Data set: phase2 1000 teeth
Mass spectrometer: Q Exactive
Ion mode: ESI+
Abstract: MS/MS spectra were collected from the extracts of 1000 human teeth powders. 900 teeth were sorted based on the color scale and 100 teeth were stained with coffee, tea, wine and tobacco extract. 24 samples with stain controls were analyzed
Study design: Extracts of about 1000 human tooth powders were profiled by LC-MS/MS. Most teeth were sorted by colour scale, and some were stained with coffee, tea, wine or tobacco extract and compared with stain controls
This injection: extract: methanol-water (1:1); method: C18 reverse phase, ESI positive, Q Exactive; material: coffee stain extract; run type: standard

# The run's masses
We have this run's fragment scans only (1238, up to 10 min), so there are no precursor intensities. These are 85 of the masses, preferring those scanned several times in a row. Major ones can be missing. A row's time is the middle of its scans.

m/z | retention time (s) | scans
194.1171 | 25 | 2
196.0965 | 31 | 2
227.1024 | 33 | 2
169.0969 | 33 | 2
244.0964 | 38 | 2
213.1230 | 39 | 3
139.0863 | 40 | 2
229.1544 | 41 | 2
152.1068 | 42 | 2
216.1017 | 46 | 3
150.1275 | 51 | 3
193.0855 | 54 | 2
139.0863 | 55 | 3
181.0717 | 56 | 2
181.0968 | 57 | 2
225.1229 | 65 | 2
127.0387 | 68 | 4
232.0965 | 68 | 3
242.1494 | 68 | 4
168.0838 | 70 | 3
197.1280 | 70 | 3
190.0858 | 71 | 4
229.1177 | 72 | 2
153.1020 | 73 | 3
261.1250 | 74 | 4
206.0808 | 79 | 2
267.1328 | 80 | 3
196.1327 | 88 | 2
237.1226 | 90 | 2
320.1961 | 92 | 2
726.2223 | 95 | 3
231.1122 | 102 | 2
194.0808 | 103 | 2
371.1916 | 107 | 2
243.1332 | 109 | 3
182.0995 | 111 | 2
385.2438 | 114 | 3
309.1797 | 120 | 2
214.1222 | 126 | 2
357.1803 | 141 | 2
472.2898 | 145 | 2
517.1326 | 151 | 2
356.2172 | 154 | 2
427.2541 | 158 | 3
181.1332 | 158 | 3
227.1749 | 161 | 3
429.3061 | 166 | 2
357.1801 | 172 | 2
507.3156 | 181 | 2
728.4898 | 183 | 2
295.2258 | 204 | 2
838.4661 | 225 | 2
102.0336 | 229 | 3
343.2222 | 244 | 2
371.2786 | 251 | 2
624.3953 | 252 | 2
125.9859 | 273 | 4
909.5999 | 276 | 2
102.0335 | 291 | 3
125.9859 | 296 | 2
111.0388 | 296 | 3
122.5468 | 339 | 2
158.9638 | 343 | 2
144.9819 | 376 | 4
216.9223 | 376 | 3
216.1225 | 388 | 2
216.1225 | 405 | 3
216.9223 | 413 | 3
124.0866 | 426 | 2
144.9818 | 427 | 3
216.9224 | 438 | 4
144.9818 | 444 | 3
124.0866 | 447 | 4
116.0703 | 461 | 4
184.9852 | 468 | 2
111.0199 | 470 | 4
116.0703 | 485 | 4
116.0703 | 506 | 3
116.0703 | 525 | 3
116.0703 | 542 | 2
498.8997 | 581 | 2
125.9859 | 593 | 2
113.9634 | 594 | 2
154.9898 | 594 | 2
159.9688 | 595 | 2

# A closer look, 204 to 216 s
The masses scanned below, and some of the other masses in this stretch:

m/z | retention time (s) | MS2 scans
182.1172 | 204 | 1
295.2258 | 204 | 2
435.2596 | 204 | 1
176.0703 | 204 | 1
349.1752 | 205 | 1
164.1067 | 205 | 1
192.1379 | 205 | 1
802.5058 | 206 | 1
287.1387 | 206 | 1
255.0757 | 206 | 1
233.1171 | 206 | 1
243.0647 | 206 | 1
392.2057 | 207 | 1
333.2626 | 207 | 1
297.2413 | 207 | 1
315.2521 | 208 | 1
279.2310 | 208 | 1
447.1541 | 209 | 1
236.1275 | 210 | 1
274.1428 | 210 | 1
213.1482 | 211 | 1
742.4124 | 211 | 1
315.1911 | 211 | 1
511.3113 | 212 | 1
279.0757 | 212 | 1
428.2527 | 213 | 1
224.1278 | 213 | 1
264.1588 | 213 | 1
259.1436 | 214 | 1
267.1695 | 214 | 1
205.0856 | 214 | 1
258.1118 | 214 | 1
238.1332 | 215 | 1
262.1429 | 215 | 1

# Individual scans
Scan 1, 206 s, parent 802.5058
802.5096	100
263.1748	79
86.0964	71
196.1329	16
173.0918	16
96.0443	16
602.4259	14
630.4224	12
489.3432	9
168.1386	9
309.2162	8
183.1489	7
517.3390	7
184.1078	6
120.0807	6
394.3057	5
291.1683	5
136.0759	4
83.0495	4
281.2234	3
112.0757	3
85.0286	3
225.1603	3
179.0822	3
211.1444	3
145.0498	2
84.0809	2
Fragments with one fitting formula: 173.0918 C7H13N2O3+, 168.1386 C10H18NO+, 136.0759 C8H10NO+, 120.0807 C8H10N+, 96.0443 C5H6NO+, 86.0964 C5H12N+. Commonly read as 86.0964 (leucine or isoleucine immonium), though other structures fit.

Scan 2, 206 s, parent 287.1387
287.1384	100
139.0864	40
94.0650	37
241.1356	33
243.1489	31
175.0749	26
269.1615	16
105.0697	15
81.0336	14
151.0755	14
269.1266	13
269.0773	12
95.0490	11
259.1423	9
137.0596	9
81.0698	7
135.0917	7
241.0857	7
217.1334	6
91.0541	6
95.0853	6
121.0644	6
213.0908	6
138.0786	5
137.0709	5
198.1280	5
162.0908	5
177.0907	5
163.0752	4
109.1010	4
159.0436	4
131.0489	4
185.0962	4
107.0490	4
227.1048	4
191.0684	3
C16H19N2O3+; most likely C16H18N2O3 as [M+H]+. No structure assigned. (p = 0.83).
Peak formulas, by exact mass:
- 287.1384: C16H19N2O3+ precursor
- 243.1489: C15H19N2O+ (CO2 lost)
- 241.0857: C15H13O3+ (CH6N2 lost)
- 217.1334: C13H17N2O+ (C3H2O2 lost)
- 213.0908: C14H13O2+ (C2H6N2O lost)
- 198.1280: C14H16N+ (C2H3NO3 lost)
- 185.0962: C13H13O+
- 177.0907: C11H13O2+
- 175.0749: C11H11O2+
- 163.0752: C10H11O2+
- 162.0908: C10H12NO+
- 159.0436: C10H7O2+
- 151.0755: C9H11O2+
- 139.0864: C7H11N2O+
- 138.0786: C7H10N2O+•
- 137.0709: C7H9N2O+
- 137.0596: C8H9O2+
- 135.0917: C8H11N2+
- 131.0489: C9H7O+
- 121.0644: C8H9O+
- 109.1010: C8H13+
- 107.0490: C7H7O+
- 105.0697: C8H9+
- 95.0853: C7H11+
- 95.0490: C6H7O+
- 94.0650: C6H8N+
- 91.0541: C7H7+
- 81.0698: C6H9+
- 81.0336: C5H5O+

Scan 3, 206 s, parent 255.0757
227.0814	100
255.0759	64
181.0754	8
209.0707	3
C14H11N2O3+; most likely C14H10N2O3 as [M+H]+. No structure assigned. (p = 1.00).
Candidates for C14H10N2O3 [M+H]+, with the chance of each:
- 9H-Pyrido(3,4-b)indole-3-carboxylic acid, 1-acetyl-, CC(=O)c1nc(C(=O)O)cc2c1[nH]c1ccccc12: 0.15
- O=C(O)c1cc2c([nH]c3ccccc32)c(C=CO)n1 (in silico): 0.05
- 5-methyl-4-oxo-1H-1,10-phenanthroline-2-carboxylic acid, Cc1cc2cccnc2c2[nH]c(C(=O)O)cc(=O)c12: 0.03
- none of these: 0.77
Peak formulas, by exact mass:
- 255.0759: C14H11N2O3+ precursor
- 227.0814: C13H11N2O2+ (CO lost)
- 181.0754: C12H9N2+ (C2H2O3 lost)

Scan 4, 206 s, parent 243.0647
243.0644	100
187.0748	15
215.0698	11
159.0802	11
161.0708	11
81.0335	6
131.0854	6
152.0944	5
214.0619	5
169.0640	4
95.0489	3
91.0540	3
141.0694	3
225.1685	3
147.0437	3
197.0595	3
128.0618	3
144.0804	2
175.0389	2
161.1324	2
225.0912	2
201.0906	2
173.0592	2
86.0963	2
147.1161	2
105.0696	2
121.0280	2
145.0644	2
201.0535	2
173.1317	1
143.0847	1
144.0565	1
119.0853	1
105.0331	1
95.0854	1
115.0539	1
Formula only (level 4): C14H10O4, [M+H]+.
Peak formulas, by exact mass:
- 243.0644: C14H11O4+ precursor
- 215.0698: C13H11O3+ (CO lost)
- 214.0619: C13H10O3+•
- 201.0535: C12H9O3+ (C2H2O lost)
- 197.0595: C13H9O2+ (CH2O2 lost)
- 187.0748: C12H11O2+ (C2O2 lost)
- 175.0389: C10H7O3+ (C4H4O lost)
- 173.0592: C11H9O2+ (C3H2O2 lost)
- 169.0640: C12H9O+ (C2H2O3 lost)
- 159.0802: C11H11O+ (C3O3 lost)
- 147.0437: C9H7O2+ (C5H4O2 lost)
- 145.0644: C10H9O+ (C4H2O3 lost)
- 143.0847: C11H11+ (C3O4 lost)
- 141.0694: C11H9+
- 128.0618: C10H8+•
- 121.0280: C7H5O2+
- 115.0539: C9H7+
- 105.0331: C7H5O+
- 95.0489: C6H7O+
- 91.0540: C7H7+
- 81.0335: C5H5O+

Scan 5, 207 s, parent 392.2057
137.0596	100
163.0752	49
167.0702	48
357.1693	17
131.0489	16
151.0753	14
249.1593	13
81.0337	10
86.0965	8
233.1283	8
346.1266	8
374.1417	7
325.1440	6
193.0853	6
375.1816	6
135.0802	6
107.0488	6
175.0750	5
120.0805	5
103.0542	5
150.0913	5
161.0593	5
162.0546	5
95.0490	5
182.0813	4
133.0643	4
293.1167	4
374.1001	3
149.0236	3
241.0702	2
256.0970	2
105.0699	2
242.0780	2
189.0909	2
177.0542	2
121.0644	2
C21H30NO6+; most likely C21H26O6 as [M+NH4]+. No structure assigned. (p = 0.95).
Peak formulas, by exact mass:
- 357.1693: C21H25O5+ (H2O + NH3 lost)
- 325.1440: C20H21O4+
- 293.1167: C19H17O3+
- 193.0853: C11H13O3+
- 182.0813: C9H12NO3+
- 175.0750: C11H11O2+
- 167.0702: C9H11O3+
- 163.0752: C10H11O2+
- 162.0546: C9H8NO2+
- 161.0593: C10H9O2+
- 151.0753: C9H11O2+
- 150.0913: C9H12NO+
- 137.0596: C8H9O2+
- 135.0802: C9H11O+
- 133.0643: C9H9O+
- 131.0489: C9H7O+
- 107.0488: C7H7O+
- 103.0542: C8H7+
- 95.0490: C6H7O+
- 81.0337: C5H5O+

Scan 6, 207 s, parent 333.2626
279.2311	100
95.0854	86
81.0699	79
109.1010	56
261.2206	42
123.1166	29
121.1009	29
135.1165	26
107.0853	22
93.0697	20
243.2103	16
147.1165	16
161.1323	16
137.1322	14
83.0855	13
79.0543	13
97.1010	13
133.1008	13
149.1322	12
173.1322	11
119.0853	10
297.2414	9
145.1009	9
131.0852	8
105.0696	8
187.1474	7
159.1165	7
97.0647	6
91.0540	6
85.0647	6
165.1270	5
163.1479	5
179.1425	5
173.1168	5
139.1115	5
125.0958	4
C18H37O5+; most likely C18H36O5 as [M+H]+. No structure assigned. (p = 1.00).
Peak formulas, by exact mass:
- 297.2414: C18H33O3+ (2 H2O lost)
- 279.2311: C18H31O2+ (3 H2O lost)
- 261.2206: C18H29O+
- 243.2103: C18H27+
- 179.1425: C12H19O+
- 173.1322: C13H17+
- 173.1168: C9H17O3+
- 165.1270: C11H17O+
- 163.1479: C12H19+
- 161.1323: C12H17+
- 159.1165: C12H15+
- 149.1322: C11H17+
- 147.1165: C11H15+
- 145.1009: C11H13+
- 139.1115: C9H15O+
- 137.1322: C10H17+
- 135.1165: C10H15+
- 133.1008: C10H13+
- 131.0852: C10H11+
- 125.0958: C8H13O+
- 123.1166: C9H15+
- 121.1009: C9H13+
- 119.0853: C9H11+
- 109.1010: C8H13+
- 107.0853: C8H11+
- 105.0696: C8H9+
- 97.1010: C7H13+
- 97.0647: C6H9O+
- 95.0854: C7H11+
- 93.0697: C7H9+
- 91.0540: C7H7+
- 85.0647: C5H9O+
- 83.0855: C6H11+
- 81.0699: C6H9+
- 79.0543: C6H7+

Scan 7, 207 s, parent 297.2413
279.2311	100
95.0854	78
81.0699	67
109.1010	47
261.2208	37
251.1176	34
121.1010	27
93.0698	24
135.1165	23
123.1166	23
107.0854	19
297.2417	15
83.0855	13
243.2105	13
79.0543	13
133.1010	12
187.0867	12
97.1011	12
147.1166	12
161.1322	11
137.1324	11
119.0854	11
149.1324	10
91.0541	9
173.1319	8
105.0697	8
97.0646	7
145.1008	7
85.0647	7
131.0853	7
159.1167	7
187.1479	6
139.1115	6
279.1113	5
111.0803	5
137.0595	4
Elutes with scan 6, and together they fit one molecule, C18H36O5, as [M+H]+ there and [M+H-2H2O]+ here. The ion is then C18H33O3+.
Peak formulas, by exact mass:
- 297.2417: C18H33O3+ precursor
- 279.2311: C18H31O2+ (H2O lost)
- 261.2208: C18H29O+ (2 H2O lost)
- 243.2105: C18H27+ (3 H2O lost)
- 161.1322: C12H17+
- 159.1167: C12H15+
- 149.1324: C11H17+
- 147.1166: C11H15+
- 145.1008: C11H13+
- 139.1115: C9H15O+
- 137.1324: C10H17+
- 137.0595: C8H9O2+
- 135.1165: C10H15+
- 133.1010: C10H13+
- 131.0853: C10H11+
- 123.1166: C9H15+
- 121.1010: C9H13+
- 119.0854: C9H11+
- 111.0803: C7H11O+
- 109.1010: C8H13+
- 107.0854: C8H11+
- 105.0697: C8H9+
- 97.1011: C7H13+
- 97.0646: C6H9O+
- 95.0854: C7H11+
- 93.0698: C7H9+
- 91.0541: C7H7+
- 85.0647: C5H9O+
- 83.0855: C6H11+
- 81.0699: C6H9+
- 79.0543: C6H7+

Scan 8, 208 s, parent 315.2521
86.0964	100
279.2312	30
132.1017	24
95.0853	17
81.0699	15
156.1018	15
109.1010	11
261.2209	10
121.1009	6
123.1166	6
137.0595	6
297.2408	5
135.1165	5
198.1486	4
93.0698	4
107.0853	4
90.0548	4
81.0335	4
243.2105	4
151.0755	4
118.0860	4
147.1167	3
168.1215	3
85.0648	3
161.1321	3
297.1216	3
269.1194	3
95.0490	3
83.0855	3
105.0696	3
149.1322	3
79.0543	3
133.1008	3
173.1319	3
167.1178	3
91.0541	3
Precursor loses 2 H2O to 279.2312, 3 H2O to 261.2209. Fragments with one fitting formula: 123.1166 C9H15+, 109.1010 C8H13+, 95.0853 C7H11+, 86.0964 C5H12N+, 81.0699 C6H9+. Commonly read as 86.0964 (leucine or isoleucine immonium), though other structures fit.

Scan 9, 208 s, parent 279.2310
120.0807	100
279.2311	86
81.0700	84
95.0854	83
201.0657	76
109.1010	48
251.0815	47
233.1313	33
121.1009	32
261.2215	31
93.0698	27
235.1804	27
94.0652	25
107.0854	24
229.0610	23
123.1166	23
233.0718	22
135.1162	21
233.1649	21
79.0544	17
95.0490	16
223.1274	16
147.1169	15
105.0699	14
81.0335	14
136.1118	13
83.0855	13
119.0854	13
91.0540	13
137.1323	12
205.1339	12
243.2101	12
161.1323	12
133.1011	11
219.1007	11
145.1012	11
Precursor loses H2O to 261.2215, 2 H2O to 243.2101. Fragments with one fitting formula: 161.1323 C12H17+, 147.1169 C11H15+, 137.1323 C10H17+, 135.1162 C10H15+, 133.1011 C10H13+, 123.1166 C9H15+, 121.1009 C9H13+, 119.0854 C9H11+, 109.1010 C8H13+, 107.0854 C8H11+, 105.0699 C8H9+, 95.0854 C7H11+, 95.0490 C6H7O+, 93.0698 C7H9+, 91.0540 C7H7+, 83.0855 C6H11+, 81.0700 C6H9+, 81.0335 C5H5O+, 79.0544 C6H7+.

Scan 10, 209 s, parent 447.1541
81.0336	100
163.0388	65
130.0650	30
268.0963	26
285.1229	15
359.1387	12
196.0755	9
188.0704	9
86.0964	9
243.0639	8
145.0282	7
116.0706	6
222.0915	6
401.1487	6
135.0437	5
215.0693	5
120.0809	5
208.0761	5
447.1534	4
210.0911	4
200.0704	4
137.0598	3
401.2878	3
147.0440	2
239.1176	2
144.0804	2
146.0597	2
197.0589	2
C25H23N2O6+; most likely C25H22N2O6 as [M+H]+. No structure assigned. (p = 0.98).
Candidates for C25H22N2O6 [M+H]+, with the chance of each:
- O=C(O)C(Cc1c[nH]c2ccccc12)N(Cc1ccco1)C(=O)C=Cc1ccc(O)c(O)c1 (in silico): 0.22
- none of these: 0.78
Peak formulas, by exact mass:
- 447.1534: C25H23N2O6+ precursor
- 401.1487: C24H21N2O4+ (CH2O2 lost)
- 359.1387: C22H19N2O3+ (C3H4O3 lost)
- 285.1229: C16H17N2O3+
- 268.0963: C16H14NO3+
- 243.0639: C14H11O4+
- 222.0915: C15H12NO+
- 215.0693: C13H11O3+
- 208.0761: C14H10NO+
- 196.0755: C13H10NO+
- 188.0704: C11H10NO2+
- 163.0388: C9H7O3+
- 145.0282: C9H5O2+
- 135.0437: C8H7O2+
- 130.0650: C9H8N+
- 120.0809: C8H10N+
- 116.0706: C5H10NO2+
- 86.0964: C5H12N+
- 81.0336: C5H5O+

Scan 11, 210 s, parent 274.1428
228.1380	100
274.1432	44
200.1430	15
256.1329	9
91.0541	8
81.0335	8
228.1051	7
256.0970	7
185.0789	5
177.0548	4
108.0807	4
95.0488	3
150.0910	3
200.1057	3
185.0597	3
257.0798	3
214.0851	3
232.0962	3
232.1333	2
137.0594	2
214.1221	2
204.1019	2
C16H20NO3+; most likely C16H19NO3 as [M+H]+. No structure assigned. (p = 0.78).
Peak formulas, by exact mass:
- 274.1432: C16H20NO3+ precursor
- 256.1329: C16H18NO2+ (H2O lost)
- 228.1380: C15H18NO+ (CH2O2 lost)
- 200.1430: C14H18N+ (C2H2O3 lost)
- 91.0541: C7H7+
- 81.0335: C5H5O+

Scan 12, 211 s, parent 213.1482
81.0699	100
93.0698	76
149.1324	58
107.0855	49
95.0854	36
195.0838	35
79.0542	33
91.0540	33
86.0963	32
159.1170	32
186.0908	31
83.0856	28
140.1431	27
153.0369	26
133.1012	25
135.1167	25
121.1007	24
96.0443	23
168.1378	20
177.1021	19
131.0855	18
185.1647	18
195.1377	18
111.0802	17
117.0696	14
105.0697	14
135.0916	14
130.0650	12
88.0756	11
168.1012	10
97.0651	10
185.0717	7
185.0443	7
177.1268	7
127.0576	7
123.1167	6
Precursor loses H2O to 195.1377, 3 H2O to 159.1170, CH2O2 + H2O to 149.1324. Fragments with one fitting formula: 168.1378 C10H18NO+, 149.1324 C11H17+, 140.1431 C9H18N+, 135.1167 C10H15+, 123.1167 C9H15+, 121.1007 C9H13+, 111.0802 C7H11O+, 107.0855 C8H11+, 97.0651 C6H9O+, 95.0854 C7H11+, 93.0698 C7H9+, 83.0856 C6H11+, 81.0699 C6H9+, 79.0542 C6H7+.

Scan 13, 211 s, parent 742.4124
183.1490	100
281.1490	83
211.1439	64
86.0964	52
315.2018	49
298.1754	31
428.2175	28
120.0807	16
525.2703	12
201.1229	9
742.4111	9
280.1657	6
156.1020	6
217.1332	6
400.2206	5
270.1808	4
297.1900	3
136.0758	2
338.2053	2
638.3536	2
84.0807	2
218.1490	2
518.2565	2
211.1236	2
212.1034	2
Fragments with one fitting formula: 156.1020 C8H14NO2+, 120.0807 C8H10N+, 86.0964 C5H12N+. Commonly read as 120.0807 (phenylalanine immonium), 86.0964 (leucine or isoleucine immonium), though other structures fit.

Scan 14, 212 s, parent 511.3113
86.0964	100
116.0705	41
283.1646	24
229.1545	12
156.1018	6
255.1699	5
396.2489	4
C25H43N4O7+; most likely C25H42N4O7 as [M+H]+. No structure assigned. (p = 0.98).
Peak formulas, by exact mass:
- 283.1646: C14H23N2O4+
- 255.1699: C13H23N2O3+
- 229.1545: C11H21N2O3+
- 156.1018: C8H14NO2+
- 116.0705: C5H10NO2+
- 86.0964: C5H12N+

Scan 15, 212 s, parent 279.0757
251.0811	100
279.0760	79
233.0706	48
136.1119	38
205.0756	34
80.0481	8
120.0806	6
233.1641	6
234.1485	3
Precursor loses CO to 251.0811, CH2O2 to 233.0706, C2H2O3 to 205.0756. Fragments with one fitting formula: 120.0806 C8H10N+.

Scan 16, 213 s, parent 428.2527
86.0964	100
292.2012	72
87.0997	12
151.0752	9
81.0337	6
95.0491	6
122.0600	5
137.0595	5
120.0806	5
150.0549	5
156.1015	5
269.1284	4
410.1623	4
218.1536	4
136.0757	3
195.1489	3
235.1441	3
C24H34N3O4+; most likely C24H33N3O4 as [M+H]+. No structure assigned. (p = 0.81).
Peak formulas, by exact mass:
- 292.2012: C16H26N3O2+
- 269.1284: C16H17N2O2+
- 156.1015: C8H14NO2+
- 151.0752: C9H11O2+
- 150.0549: C8H8NO2+
- 137.0595: C8H9O2+
- 122.0600: C7H8NO+
- 120.0806: C8H10N+
- 95.0491: C6H7O+
- 86.0964: C5H12N+
- 81.0337: C5H5O+

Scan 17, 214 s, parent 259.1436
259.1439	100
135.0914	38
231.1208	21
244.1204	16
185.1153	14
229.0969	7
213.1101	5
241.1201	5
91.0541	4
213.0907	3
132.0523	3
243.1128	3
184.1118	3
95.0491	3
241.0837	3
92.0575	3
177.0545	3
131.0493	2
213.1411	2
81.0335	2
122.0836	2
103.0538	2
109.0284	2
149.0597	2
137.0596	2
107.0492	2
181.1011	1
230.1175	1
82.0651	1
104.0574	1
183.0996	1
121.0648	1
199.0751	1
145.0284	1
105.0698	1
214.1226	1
C15H19N2O2+; most likely C15H18N2O2 as [M+H]+. No structure assigned. (p = 0.79).
Peak formulas, by exact mass:
- 259.1439: C15H19N2O2+ precursor
- 244.1204: C14H16N2O2+•
- 243.1128: C14H15N2O2+ (CH4 lost)
- 229.0969: C13H13N2O2+ (C2H6 lost)
- 213.0907: C14H13O2+ (CH6N2 lost)
- 184.1118: C13H14N+ (C2H5NO2 lost)
- 149.0597: C9H9O2+
- 137.0596: C8H9O2+
- 135.0914: C8H11N2+
- 131.0493: C9H7O+
- 109.0284: C6H5O2+
- 103.0538: C8H7+
- 95.0491: C6H7O+
- 91.0541: C7H7+
- 81.0335: C5H5O+

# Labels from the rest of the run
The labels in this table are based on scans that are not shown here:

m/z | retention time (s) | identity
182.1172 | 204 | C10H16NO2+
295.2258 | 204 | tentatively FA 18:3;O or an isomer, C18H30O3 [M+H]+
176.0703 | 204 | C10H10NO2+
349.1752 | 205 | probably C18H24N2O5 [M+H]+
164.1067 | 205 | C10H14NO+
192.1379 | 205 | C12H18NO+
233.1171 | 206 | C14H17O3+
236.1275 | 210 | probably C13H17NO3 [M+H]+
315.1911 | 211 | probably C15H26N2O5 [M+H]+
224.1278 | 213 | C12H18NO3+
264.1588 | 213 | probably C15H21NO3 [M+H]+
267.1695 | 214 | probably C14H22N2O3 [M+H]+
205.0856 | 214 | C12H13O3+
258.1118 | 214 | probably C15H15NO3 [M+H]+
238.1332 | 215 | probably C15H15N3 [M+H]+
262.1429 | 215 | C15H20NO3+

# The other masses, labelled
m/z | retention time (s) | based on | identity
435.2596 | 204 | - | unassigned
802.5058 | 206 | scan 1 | unassigned
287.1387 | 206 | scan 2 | probably C16H18N2O3 [M+H]+
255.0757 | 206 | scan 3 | probably C14H10N2O3 [M+H]+
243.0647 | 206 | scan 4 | probably C14H10O4 [M+H]+
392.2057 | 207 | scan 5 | probably C21H26O6 [M+NH4]+
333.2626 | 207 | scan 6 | probably C18H36O5 [M+H]+
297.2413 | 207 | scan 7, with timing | probably [M+H-2H2O]+ of the molecule that gives 333.2626 (C18H36O5)
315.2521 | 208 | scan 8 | unassigned
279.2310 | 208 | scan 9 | unassigned
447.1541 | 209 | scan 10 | probably C25H22N2O6 [M+H]+
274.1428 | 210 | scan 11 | probably C16H19NO3 [M+H]+
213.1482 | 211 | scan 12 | unassigned
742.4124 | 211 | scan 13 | unassigned
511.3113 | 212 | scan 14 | probably C25H42N4O7 [M+H]+
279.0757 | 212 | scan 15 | unassigned
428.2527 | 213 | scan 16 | probably C24H33N3O4 [M+H]+
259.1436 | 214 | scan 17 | probably C15H18N2O2 [M+H]+

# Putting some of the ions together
- At 207 s, 2 masses probably come from one molecule, C18H36O5: 333.2626 [M+H]+ and 297.2413 [M+H-2H2O]+.